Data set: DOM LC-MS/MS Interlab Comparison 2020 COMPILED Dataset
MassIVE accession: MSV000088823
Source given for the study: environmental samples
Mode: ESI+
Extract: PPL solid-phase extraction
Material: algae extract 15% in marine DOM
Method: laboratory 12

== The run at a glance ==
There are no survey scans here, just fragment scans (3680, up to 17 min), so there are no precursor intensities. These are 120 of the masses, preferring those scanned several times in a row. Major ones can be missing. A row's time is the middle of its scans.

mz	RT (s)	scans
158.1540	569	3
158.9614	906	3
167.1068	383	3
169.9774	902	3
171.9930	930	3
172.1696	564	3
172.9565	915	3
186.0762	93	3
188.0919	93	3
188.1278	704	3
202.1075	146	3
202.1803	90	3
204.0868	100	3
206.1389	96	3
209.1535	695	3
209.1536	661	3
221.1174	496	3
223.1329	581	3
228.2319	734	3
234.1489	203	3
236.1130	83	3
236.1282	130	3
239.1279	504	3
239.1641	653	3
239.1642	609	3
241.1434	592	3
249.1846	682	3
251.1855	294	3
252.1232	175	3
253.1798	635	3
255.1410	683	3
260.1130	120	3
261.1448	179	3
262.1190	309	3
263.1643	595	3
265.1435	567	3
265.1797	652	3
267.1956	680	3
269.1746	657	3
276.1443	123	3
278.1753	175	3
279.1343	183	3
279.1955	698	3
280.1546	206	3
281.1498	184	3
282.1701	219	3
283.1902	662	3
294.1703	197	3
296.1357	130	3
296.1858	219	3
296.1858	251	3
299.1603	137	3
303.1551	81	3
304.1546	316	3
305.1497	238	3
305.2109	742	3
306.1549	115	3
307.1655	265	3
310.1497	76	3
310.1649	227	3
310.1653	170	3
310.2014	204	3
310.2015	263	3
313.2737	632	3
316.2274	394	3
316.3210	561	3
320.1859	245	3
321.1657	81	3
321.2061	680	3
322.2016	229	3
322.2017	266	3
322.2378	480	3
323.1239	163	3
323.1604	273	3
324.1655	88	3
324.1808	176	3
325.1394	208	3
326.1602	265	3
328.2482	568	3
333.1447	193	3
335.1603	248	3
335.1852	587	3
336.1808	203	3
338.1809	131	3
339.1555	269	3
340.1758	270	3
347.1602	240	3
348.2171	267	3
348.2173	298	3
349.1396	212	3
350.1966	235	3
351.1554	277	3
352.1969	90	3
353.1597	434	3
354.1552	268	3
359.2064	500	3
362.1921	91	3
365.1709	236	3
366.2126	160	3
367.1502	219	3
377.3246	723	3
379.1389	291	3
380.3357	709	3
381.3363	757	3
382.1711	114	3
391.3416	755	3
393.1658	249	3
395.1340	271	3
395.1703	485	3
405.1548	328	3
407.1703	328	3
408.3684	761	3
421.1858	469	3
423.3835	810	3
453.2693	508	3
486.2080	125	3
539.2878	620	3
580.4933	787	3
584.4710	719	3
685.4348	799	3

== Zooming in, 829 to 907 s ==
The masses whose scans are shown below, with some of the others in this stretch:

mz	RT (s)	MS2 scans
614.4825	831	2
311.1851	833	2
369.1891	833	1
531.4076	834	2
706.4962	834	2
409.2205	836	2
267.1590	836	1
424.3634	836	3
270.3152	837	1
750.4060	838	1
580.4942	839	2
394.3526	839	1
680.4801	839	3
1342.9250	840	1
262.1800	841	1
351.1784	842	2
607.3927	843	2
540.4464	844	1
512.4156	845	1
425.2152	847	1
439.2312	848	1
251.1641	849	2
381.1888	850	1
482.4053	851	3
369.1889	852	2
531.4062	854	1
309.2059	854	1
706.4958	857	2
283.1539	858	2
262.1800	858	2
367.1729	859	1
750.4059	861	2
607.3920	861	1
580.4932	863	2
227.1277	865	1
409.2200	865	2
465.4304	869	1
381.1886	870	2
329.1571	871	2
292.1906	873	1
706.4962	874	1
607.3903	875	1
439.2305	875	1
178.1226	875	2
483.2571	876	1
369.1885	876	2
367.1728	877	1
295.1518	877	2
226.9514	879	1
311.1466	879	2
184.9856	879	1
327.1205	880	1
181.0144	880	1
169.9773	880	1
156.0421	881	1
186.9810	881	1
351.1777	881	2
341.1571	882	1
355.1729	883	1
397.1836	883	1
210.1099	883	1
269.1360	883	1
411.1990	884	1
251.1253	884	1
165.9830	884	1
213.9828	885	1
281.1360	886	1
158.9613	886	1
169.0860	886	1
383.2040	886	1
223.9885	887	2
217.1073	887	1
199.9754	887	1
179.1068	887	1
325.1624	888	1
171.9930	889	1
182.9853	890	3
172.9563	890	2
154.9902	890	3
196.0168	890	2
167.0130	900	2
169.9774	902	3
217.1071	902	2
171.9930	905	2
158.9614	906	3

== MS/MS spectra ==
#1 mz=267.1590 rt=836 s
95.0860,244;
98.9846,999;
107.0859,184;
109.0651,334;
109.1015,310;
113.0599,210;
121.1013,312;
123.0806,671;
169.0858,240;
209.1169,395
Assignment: Ion formula C15H23O4+; adduct and structure open. Estimated probability 0.99.
Peaks:
- 95.0860 C7H11+
- 107.0859 C8H11+
- 109.0651 C7H9O+
- 109.1015 C8H13+
- 113.0599 C6H9O2+
- 169.0858 C9H13O3+ (loss of C6H10O)
- 209.1169 C12H17O3+ (loss of C3H6O)

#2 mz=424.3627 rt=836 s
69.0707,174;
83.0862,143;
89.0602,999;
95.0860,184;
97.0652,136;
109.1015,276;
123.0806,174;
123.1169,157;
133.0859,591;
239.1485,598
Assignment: Likely Laureth-5, CCCCCCCCCCCCOCCOCCOCCOCCOCCO or a close isomer (C22H46O6, [M+NH4]+). Estimated probability 0.72. Likely class: Organooxygen compounds.
Peaks:
- 69.0707 C5H9+
- 83.0862 C6H11+
- 95.0860 C7H11+
- 97.0652 C6H9O+
- 109.1015 C8H13+
- 123.1169 C9H15+
Possible structures for C22H46O6 [M+NH4]+ (probability):
- Laureth-5, CCCCCCCCCCCCOCCOCCOCCOCCOCCO: 0.18
- CCCCCCCCCCC(C)OCCOCCOCCOCCOCCO: 0.08
- CCCCCCCCCC(CC)OCCOCCOCCOCCOCCO: 0.05
- something else: 0.69

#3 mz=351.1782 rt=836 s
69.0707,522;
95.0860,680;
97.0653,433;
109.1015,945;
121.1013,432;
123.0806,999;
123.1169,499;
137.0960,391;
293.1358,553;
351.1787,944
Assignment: Best ion formula, uncertain: C17H28NaO6+. This ion alone may not settle the call. Estimated probability 0.76.
Peaks:
- 69.0707 C5H9+
- 95.0860 C7H11+
- 97.0653 C6H9O+
- 109.1015 C8H13+
- 123.1169 C9H15+
- 137.0960 C9H13O+
- 293.1358 C14H22NaO5+ (loss of C3H6O)
- 351.1787 precursor

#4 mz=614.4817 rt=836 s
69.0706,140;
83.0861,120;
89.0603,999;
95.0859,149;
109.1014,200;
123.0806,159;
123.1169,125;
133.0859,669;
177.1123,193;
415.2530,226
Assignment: Best ion formula, uncertain: C31H68NO10+. This scan alone may not settle the call. Estimated probability 0.67.
Peaks:
- 69.0706 C5H9+
- 83.0861 C6H11+
- 89.0603 C4H9O2+
- 95.0859 C7H11+
- 109.1014 C8H13+
- 123.1169 C9H15+
- 177.1123 C8H17O4+
Possible structures for C31H64O10 [M+NH4]+ (probability):
- CCCCCCCCCCCCCOCCOCCOCCOCCOCCOCCOCCOCCOCCO: 0.19
- something else: 0.81

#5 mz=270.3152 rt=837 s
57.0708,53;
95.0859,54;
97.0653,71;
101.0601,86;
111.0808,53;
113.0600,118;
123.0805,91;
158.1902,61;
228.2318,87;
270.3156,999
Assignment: Best ion formula, uncertain: C18H40N+. This spectrum alone may not be enough to confirm it.

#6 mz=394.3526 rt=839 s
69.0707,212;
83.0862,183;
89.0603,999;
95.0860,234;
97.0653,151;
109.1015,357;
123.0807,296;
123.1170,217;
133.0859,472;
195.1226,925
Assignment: Likely formula C21H44O5 ([M+NH4]+, ion C21H48NO5+). This scan alone may not settle the call. Estimated probability 0.91.
Peaks:
- 69.0707 C5H9+
- 83.0862 C6H11+
- 95.0860 C7H11+
- 97.0653 C6H9O+
- 109.1015 C8H13+
- 123.1170 C9H15+
- 195.1226 C8H19O5+
Possible structures for C21H44O5 [M+NH4]+ (probability):
- 2-[2-[2-(2-tridecoxyethoxy)ethoxy]ethoxy]ethanol, CCCCCCCCCCCCCOCCOCCOCCOCCO: 0.12
- 2-[2-[2-(2-tridecan-7-yloxyethoxy)ethoxy]ethoxy]ethanol, CCCCCCC(CCCCCC)OCCOCCOCCOCCO: 0.06
- CCCCCCCCCCCC(C)OCCOCCOCCOCCO (in silico): 0.04
- something else: 0.78

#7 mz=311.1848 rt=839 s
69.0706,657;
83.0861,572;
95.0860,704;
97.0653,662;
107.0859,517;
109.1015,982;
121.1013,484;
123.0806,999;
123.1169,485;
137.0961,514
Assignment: Best ion formula, uncertain: C17H27O5+. This ion alone may not settle the call. Estimated probability 0.58.
Peaks:
- 69.0706 C5H9+
- 83.0861 C6H11+
- 95.0860 C7H11+
- 97.0653 C6H9O+
- 107.0859 C8H11+
- 109.1015 C8H13+
- 123.1169 C9H15+
- 137.0961 C9H13O+

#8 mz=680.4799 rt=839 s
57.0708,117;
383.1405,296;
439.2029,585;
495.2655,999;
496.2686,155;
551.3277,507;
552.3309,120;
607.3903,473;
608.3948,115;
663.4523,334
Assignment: Likely Tris(2,4-di-tert-butylphenyl)phosphate, CC(C)(C)c1ccc(OP(=O)(Oc2ccc(C(C)(C)C)cc2C(C)(C)C)Oc2ccc(C(C)(C)C)cc2C(C)(C)C)c(C(C)(C)C)c1 (C42H63O4P, [M+NH4]+).

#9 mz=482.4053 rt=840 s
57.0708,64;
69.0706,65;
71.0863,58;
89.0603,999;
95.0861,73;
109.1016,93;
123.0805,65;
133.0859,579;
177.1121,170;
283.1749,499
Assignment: Likely formula C25H52O7 ([M+NH4]+, ion C25H56NO7+). Estimated probability 0.88.
Peaks:
- 57.0708 C4H9+
- 69.0706 C5H9+
- 71.0863 C5H11+
- 95.0861 C7H11+
- 109.1016 C8H13+
Possible structures for C25H52O7 [M+NH4]+ (probability):
- CCCCCCCCCCCCCOCCOCCOCCOCCOCCOCCO: 0.28
- CCCCCCCCCCCC(C)OCCOCCOCCOCCOCCOCCO (in silico): 0.06
- something else: 0.66

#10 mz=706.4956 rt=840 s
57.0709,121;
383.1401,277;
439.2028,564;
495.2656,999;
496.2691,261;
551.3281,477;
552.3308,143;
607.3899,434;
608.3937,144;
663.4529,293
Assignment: No confident formula. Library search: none.

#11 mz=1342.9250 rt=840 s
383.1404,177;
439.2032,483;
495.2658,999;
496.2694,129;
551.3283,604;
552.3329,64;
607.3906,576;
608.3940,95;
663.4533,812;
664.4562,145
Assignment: Ion formula C84H130NO8P2+; adduct and structure open. This ion alone may not settle the call. Much of the strong signal is not assigned to this ion.

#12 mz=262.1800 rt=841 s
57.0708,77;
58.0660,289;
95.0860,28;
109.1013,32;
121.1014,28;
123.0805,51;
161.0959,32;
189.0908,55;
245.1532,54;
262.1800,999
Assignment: Likely formula C16H23NO2 ([M+H]+, ion C16H24NO2+). Estimated probability 0.71.
Peaks:
- 57.0708 C4H9+
- 58.0660 C3H8N+
- 95.0860 C7H11+
- 109.1013 C8H13+
- 161.0959 C11H13O+
- 189.0908 C12H13O2+ (loss of C4H11N)
- 262.1800 precursor

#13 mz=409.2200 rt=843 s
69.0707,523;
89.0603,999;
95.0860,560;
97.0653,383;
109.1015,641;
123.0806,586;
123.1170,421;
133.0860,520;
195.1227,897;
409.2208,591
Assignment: Likely formula C20H34O7 ([M+Na]+, ion C20H34NaO7+). Estimated probability 0.88.
Peaks:
- 69.0707 C5H9+
- 89.0603 C4H9O2+
- 95.0860 C7H11+
- 97.0653 C6H9O+
- 109.1015 C8H13+
- 123.1170 C9H15+
- 195.1227 C8H19O5+
- 409.2208 precursor

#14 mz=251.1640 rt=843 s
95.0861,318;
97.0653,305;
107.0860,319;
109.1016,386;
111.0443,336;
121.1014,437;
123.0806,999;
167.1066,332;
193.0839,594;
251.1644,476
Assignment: Likely formula C15H22O3 ([M+H]+, ion C15H23O3+). Estimated probability 0.72.
Peaks:
- 95.0861 C7H11+
- 97.0653 C6H9O+
- 107.0860 C8H11+
- 109.1016 C8H13+
- 111.0443 C6H7O2+
- 167.1066 C10H15O2+ (loss of C5H8O)
- 251.1644 precursor

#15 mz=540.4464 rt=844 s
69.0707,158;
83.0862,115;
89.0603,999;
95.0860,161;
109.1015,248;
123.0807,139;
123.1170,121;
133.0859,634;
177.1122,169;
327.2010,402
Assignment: Small ions: 123.1170 C9H15+, 109.1015 C8H13+, 95.0860 C7H11+, 89.0603 C4H9O2+, 83.0862 C6H11+, 69.0707 C5H9+. Commonly read as 89.0603 (polyethylene glycol unit), though other structures fit. No confident formula. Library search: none.

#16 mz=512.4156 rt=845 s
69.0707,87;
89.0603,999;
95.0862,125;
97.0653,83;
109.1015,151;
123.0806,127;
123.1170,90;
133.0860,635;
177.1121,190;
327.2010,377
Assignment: Likely formula C26H54O8 ([M+NH4]+, ion C26H58NO8+). Estimated probability 0.88.
Peaks:
- 69.0707 C5H9+
- 89.0603 C4H9O2+
- 95.0862 C7H11+
- 97.0653 C6H9O+
- 109.1015 C8H13+
- 123.1170 C9H15+
- 177.1121 C8H17O4+

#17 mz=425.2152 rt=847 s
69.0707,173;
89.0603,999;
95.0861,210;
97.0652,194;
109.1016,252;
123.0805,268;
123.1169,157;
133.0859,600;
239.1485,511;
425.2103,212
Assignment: Best ion formula, uncertain: C20H34NaO8+. This ion alone may not settle the call. Estimated probability 0.68.
Peaks:
- 69.0707 C5H9+
- 89.0603 C4H9O2+
- 95.0861 C7H11+
- 97.0652 C6H9O+
- 109.1016 C8H13+
- 123.1169 C9H15+

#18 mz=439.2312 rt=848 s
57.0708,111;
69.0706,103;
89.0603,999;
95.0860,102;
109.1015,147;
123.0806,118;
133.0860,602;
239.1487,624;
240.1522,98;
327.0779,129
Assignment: Likely formula C21H36O8 ([M+Na]+, ion C21H36NaO8+). Estimated probability 0.82.
Peaks:
- 57.0708 C4H9+
- 69.0706 C5H9+
- 89.0603 C4H9O2+
- 95.0860 C7H11+
- 109.1015 C8H13+

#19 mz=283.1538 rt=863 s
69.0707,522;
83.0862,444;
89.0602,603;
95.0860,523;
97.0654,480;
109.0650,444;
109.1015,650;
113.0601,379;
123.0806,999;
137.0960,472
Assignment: Likely formula C15H22O5 ([M+H]+, ion C15H23O5+). Estimated probability 0.80.
Peaks:
- 69.0707 C5H9+
- 83.0862 C6H11+
- 89.0602 C4H9O2+
- 95.0860 C7H11+
- 97.0654 C6H9O+
- 109.0650 C7H9O+
- 109.1015 C8H13+
- 113.0601 C6H9O2+
- 137.0960 C9H13O+

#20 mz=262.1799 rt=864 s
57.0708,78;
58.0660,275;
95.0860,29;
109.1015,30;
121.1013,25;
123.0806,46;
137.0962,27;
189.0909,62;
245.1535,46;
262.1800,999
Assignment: Ion formula C16H24NO2+; adduct and structure open. Estimated probability 0.92.
Peaks:
- 57.0708 C4H9+
- 58.0660 C3H8N+
- 95.0860 C7H11+
- 109.1015 C8H13+
- 137.0962 C9H13O+
- 189.0909 C12H13O2+ (loss of C4H11N)
- 245.1535 C16H21O2+ (loss of NH3)
- 262.1800 precursor

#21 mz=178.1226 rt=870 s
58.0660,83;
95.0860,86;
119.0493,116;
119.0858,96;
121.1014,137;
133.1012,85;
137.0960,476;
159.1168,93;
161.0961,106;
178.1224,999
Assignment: Ion formula C11H16NO+; adduct and structure open. Estimated probability 0.98.
Peaks:
- 58.0660 C3H8N+
- 95.0860 C7H11+ (loss of C4H5NO)
- 119.0493 C8H7O+ (loss of C3H9N)
- 119.0858 C9H11+ (loss of C2H5NO)
- 137.0960 C9H13O+ (loss of C2H3N)
- 161.0961 C11H13O+ (loss of NH3)
- 178.1224 precursor

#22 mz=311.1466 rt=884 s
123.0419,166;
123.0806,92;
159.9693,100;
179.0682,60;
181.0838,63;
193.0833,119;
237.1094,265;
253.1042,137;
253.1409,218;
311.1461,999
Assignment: Likely formula C14H24O6 ([M+Na]+, ion C14H24NaO6+). Estimated probability 0.91.
Peaks:
- 123.0419 C5H8NaO2+
- 179.0682 C8H12NaO3+
- 181.0838 C8H14NaO3+
- 193.0833 C9H14NaO3+
- 253.1409 C12H22NaO4+ (loss of C2H2O2)
- 311.1461 precursor

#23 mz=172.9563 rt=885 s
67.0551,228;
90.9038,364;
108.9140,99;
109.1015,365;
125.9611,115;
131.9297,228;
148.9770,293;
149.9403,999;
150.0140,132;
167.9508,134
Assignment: Likely inorganic or metal-containing ion. Estimated probability 0.80.

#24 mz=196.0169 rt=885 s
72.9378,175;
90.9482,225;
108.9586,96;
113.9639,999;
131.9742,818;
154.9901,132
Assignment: Likely inorganic or metal-containing ion. Estimated probability 0.80.

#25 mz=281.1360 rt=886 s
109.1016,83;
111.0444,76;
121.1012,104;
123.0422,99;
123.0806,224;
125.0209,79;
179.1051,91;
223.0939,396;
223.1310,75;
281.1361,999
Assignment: Likely formula C13H22O5 ([M+Na]+, ion C13H22NaO5+). Estimated probability 0.94.
Peaks:
- 109.1016 C8H13+
- 111.0444 C6H7O2+
- 123.0422 C5H8NaO2+
- 125.0209 C4H6NaO3+
- 179.1051 C9H16NaO2+
- 223.0939 C10H16NaO4+ (loss of C3H6O)
- 223.1310 C11H20NaO3+ (loss of C2H2O2)
- 281.1361 precursor

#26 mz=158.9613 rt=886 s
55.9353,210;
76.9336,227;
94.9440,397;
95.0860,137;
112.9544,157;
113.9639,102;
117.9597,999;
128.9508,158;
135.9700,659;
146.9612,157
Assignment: Likely salt cluster ion. Estimated probability 0.80.

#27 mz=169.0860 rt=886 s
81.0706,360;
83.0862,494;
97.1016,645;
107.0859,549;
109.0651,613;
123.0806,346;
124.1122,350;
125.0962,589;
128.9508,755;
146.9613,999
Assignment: Likely formula C9H12O3 ([M+H]+, ion C9H13O3+). Estimated probability 0.86.
Peaks:
- 81.0706 C6H9+ (loss of C3H4O3)
- 83.0862 C6H11+ (loss of C3H2O3)
- 97.1016 C7H13+ (loss of C2O3)
- 107.0859 C8H11+ (loss of CH2O3)
- 109.0651 C7H9O+ (loss of C2H4O2)
- 125.0962 C8H13O+ (loss of CO2)

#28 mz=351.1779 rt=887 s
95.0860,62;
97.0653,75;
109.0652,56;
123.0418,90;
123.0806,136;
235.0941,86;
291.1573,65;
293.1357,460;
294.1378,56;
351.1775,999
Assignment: Likely formula C17H28O6 ([M+Na]+, ion C17H28NaO6+). This scan alone may not settle the call. Estimated probability 0.82.
Peaks:
- 95.0860 C7H11+
- 97.0653 C6H9O+
- 109.0652 C7H9O+
- 123.0418 C5H8NaO2+
- 235.0941 C11H16NaO4+
- 291.1573 C15H24NaO4+ (loss of C2H4O2)
- 351.1775 precursor

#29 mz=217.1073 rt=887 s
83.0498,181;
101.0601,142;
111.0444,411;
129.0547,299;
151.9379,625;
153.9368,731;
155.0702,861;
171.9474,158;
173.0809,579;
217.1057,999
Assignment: Small ions: 129.0547 C6H9O3+, 111.0444 C6H7O2+, 101.0601 C5H9O2+, 83.0498 C5H7O+. No confident formula. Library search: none.

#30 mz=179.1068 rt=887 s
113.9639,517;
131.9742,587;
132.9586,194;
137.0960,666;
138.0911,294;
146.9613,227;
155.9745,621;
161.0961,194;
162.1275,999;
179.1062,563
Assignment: Ion formula C11H15O2+; adduct and structure open. This scan alone may not settle the call. Much of the strong signal is not assigned to this ion.

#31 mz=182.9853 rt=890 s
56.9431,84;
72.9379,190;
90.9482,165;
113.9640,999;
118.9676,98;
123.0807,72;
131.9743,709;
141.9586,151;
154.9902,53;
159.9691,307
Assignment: Likely inorganic or metal-containing ion. Estimated probability 0.80.

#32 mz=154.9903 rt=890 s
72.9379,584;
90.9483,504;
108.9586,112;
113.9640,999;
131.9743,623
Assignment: Likely inorganic or metal-containing ion. Estimated probability 0.80.

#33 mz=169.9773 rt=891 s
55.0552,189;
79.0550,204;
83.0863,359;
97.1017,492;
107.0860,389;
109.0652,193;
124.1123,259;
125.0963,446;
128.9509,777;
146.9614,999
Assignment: Likely inorganic or metal-containing ion. This scan alone may not settle the call. Estimated probability 0.78.

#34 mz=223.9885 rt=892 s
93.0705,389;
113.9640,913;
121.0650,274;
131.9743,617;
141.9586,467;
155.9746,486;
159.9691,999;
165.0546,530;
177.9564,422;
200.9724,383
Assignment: Likely inorganic or metal-containing ion. Estimated probability 0.80.

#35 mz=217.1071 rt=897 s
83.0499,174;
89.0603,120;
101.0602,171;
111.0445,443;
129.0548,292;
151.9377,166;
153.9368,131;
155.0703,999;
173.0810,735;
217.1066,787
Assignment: [M+H]+ of C10H16O5; a weak lead is Lactone G (AA-DEG), O=C1CCCCC(=O)OCCOCCO1 or something close to it. Estimated probability 0.61.
Peaks:
- 83.0499 C5H7O+
- 89.0603 C4H9O2+
- 101.0602 C5H9O2+
- 111.0445 C6H7O2+
- 129.0548 C6H9O3+ (loss of C4H8O2)
- 155.0703 C8H11O3+ (loss of C2H6O2)
- 173.0810 C8H13O4+ (loss of C2H4O)
- 217.1066 precursor
Possible structures for C10H16O5 [M+H]+ (probability):
- Lactone G (AA-DEG), O=C1CCCCC(=O)OCCOCCO1: 0.31
- something else: 0.69

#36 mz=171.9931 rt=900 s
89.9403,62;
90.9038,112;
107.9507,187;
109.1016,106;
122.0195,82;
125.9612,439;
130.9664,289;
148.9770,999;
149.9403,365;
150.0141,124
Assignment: Likely inorganic or metal-containing ion. Estimated probability 0.80.

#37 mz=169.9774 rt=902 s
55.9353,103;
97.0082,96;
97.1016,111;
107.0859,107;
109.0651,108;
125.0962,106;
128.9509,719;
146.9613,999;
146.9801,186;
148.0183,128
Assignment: Likely inorganic or metal-containing ion. Estimated probability 0.80.

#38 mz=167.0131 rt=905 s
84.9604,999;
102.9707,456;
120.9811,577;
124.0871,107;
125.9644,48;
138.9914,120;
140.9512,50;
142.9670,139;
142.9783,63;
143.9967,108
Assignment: Likely inorganic or metal-containing ion. Estimated probability 0.80.

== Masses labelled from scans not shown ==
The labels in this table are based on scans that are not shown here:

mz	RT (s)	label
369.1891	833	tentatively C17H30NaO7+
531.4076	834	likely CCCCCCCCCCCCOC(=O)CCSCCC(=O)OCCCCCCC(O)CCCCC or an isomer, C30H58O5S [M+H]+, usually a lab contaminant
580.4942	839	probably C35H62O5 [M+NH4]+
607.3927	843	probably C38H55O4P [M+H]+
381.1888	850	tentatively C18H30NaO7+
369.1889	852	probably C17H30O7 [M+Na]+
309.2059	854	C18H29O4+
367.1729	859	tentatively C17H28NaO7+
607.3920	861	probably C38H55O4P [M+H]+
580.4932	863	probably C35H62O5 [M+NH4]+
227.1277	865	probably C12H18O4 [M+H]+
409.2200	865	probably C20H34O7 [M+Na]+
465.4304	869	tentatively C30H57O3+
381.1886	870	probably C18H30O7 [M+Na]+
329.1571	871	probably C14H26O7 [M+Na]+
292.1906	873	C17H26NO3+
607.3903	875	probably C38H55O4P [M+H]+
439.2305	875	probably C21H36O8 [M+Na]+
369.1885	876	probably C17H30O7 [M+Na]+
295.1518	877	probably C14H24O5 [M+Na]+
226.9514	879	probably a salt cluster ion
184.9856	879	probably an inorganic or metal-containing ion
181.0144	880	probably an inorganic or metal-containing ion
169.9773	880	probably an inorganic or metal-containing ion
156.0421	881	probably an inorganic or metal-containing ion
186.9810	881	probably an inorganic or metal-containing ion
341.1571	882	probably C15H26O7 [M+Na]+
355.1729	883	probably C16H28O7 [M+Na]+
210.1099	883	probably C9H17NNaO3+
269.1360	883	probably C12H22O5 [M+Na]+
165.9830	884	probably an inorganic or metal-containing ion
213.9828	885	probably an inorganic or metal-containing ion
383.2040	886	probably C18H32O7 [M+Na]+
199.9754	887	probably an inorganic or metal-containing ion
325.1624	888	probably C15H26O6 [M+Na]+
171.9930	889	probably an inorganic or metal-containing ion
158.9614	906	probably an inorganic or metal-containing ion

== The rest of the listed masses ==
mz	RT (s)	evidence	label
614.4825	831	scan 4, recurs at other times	tentatively C31H68NO10+ (perhaps background, or a peak's tail)
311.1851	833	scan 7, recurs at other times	tentatively C17H27O5+ (perhaps background, or a peak's tail)
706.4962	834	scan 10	unknown
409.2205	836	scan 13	probably C20H34O7 [M+Na]+
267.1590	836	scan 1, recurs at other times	C15H23O4+ (perhaps background, or a peak's tail)
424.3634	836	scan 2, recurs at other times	likely Laureth-5 or an isomer, C22H46O6 [M+NH4]+, usually a lab contaminant (perhaps background, or a peak's tail)
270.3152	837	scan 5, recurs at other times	tentatively C18H40N+ (perhaps background, or a peak's tail)
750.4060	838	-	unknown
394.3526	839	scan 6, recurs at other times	probably C21H44O5 [M+NH4]+ (perhaps background, or a peak's tail)
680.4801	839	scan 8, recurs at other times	likely Tris(2,4-di-tert-butylphenyl)phosphate, C42H63O4P [M+NH4]+, usually a lab contaminant (perhaps background, or a peak's tail)
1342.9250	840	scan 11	probably C84H130NO8P2+ (the spectrum may be mixed)
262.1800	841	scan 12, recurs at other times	probably C16H23NO2 [M+H]+ (perhaps background, or a peak's tail)
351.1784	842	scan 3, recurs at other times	tentatively C17H28NaO6+ (perhaps background, or a peak's tail)
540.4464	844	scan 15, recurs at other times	unknown (perhaps background, or a peak's tail)
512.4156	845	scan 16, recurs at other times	probably C26H54O8 [M+NH4]+ (perhaps background, or a peak's tail)
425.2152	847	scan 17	tentatively C20H34NaO8+
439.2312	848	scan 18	probably C21H36O8 [M+Na]+
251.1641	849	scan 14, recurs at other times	probably C15H22O3 [M+H]+ (perhaps background, or a peak's tail)
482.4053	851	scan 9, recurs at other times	probably C25H52O7 [M+NH4]+ (perhaps background, or a peak's tail)
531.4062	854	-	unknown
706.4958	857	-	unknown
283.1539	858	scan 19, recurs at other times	probably C15H22O5 [M+H]+ (perhaps background, or a peak's tail)
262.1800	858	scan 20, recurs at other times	C16H24NO2+ (perhaps background, or a peak's tail)
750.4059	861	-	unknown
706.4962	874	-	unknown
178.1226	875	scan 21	C11H16NO+
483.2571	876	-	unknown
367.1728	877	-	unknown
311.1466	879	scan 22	probably C14H24O6 [M+Na]+
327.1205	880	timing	probably [M+K]+ of the molecule that gives 311.1466 (C14H24O6)
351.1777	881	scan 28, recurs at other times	probably C17H28O6 [M+Na]+ (perhaps background, or a peak's tail)
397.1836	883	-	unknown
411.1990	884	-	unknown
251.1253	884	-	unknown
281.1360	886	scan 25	probably C13H22O5 [M+Na]+
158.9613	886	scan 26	probably a salt cluster ion
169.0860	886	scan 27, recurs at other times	probably C9H12O3 [M+H]+ (perhaps background, or a peak's tail)
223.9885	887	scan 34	probably an inorganic or metal-containing ion
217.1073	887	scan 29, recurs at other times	unknown (perhaps background, or a peak's tail)
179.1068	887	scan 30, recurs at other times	probably C11H15O2+ (the spectrum may be mixed) (perhaps background, or a peak's tail)
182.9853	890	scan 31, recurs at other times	probably an inorganic or metal-containing ion (perhaps background, or a peak's tail)
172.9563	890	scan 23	probably an inorganic or metal-containing ion
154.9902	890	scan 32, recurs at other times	probably an inorganic or metal-containing ion (perhaps background, or a peak's tail)
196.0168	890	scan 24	probably an inorganic or metal-containing ion
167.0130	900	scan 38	probably an inorganic or metal-containing ion
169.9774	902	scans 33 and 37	probably an inorganic or metal-containing ion
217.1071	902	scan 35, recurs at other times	tentatively Lactone G (AA-DEG) or an isomer, C10H16O5 [M+H]+, usually a lab contaminant (perhaps background, or a peak's tail)
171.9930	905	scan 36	probably an inorganic or metal-containing ion

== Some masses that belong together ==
- At 879 s, 2 masses probably come from one molecule, C14H24O6: 311.1466 [M+Na]+ and 327.1205 [M+K]+.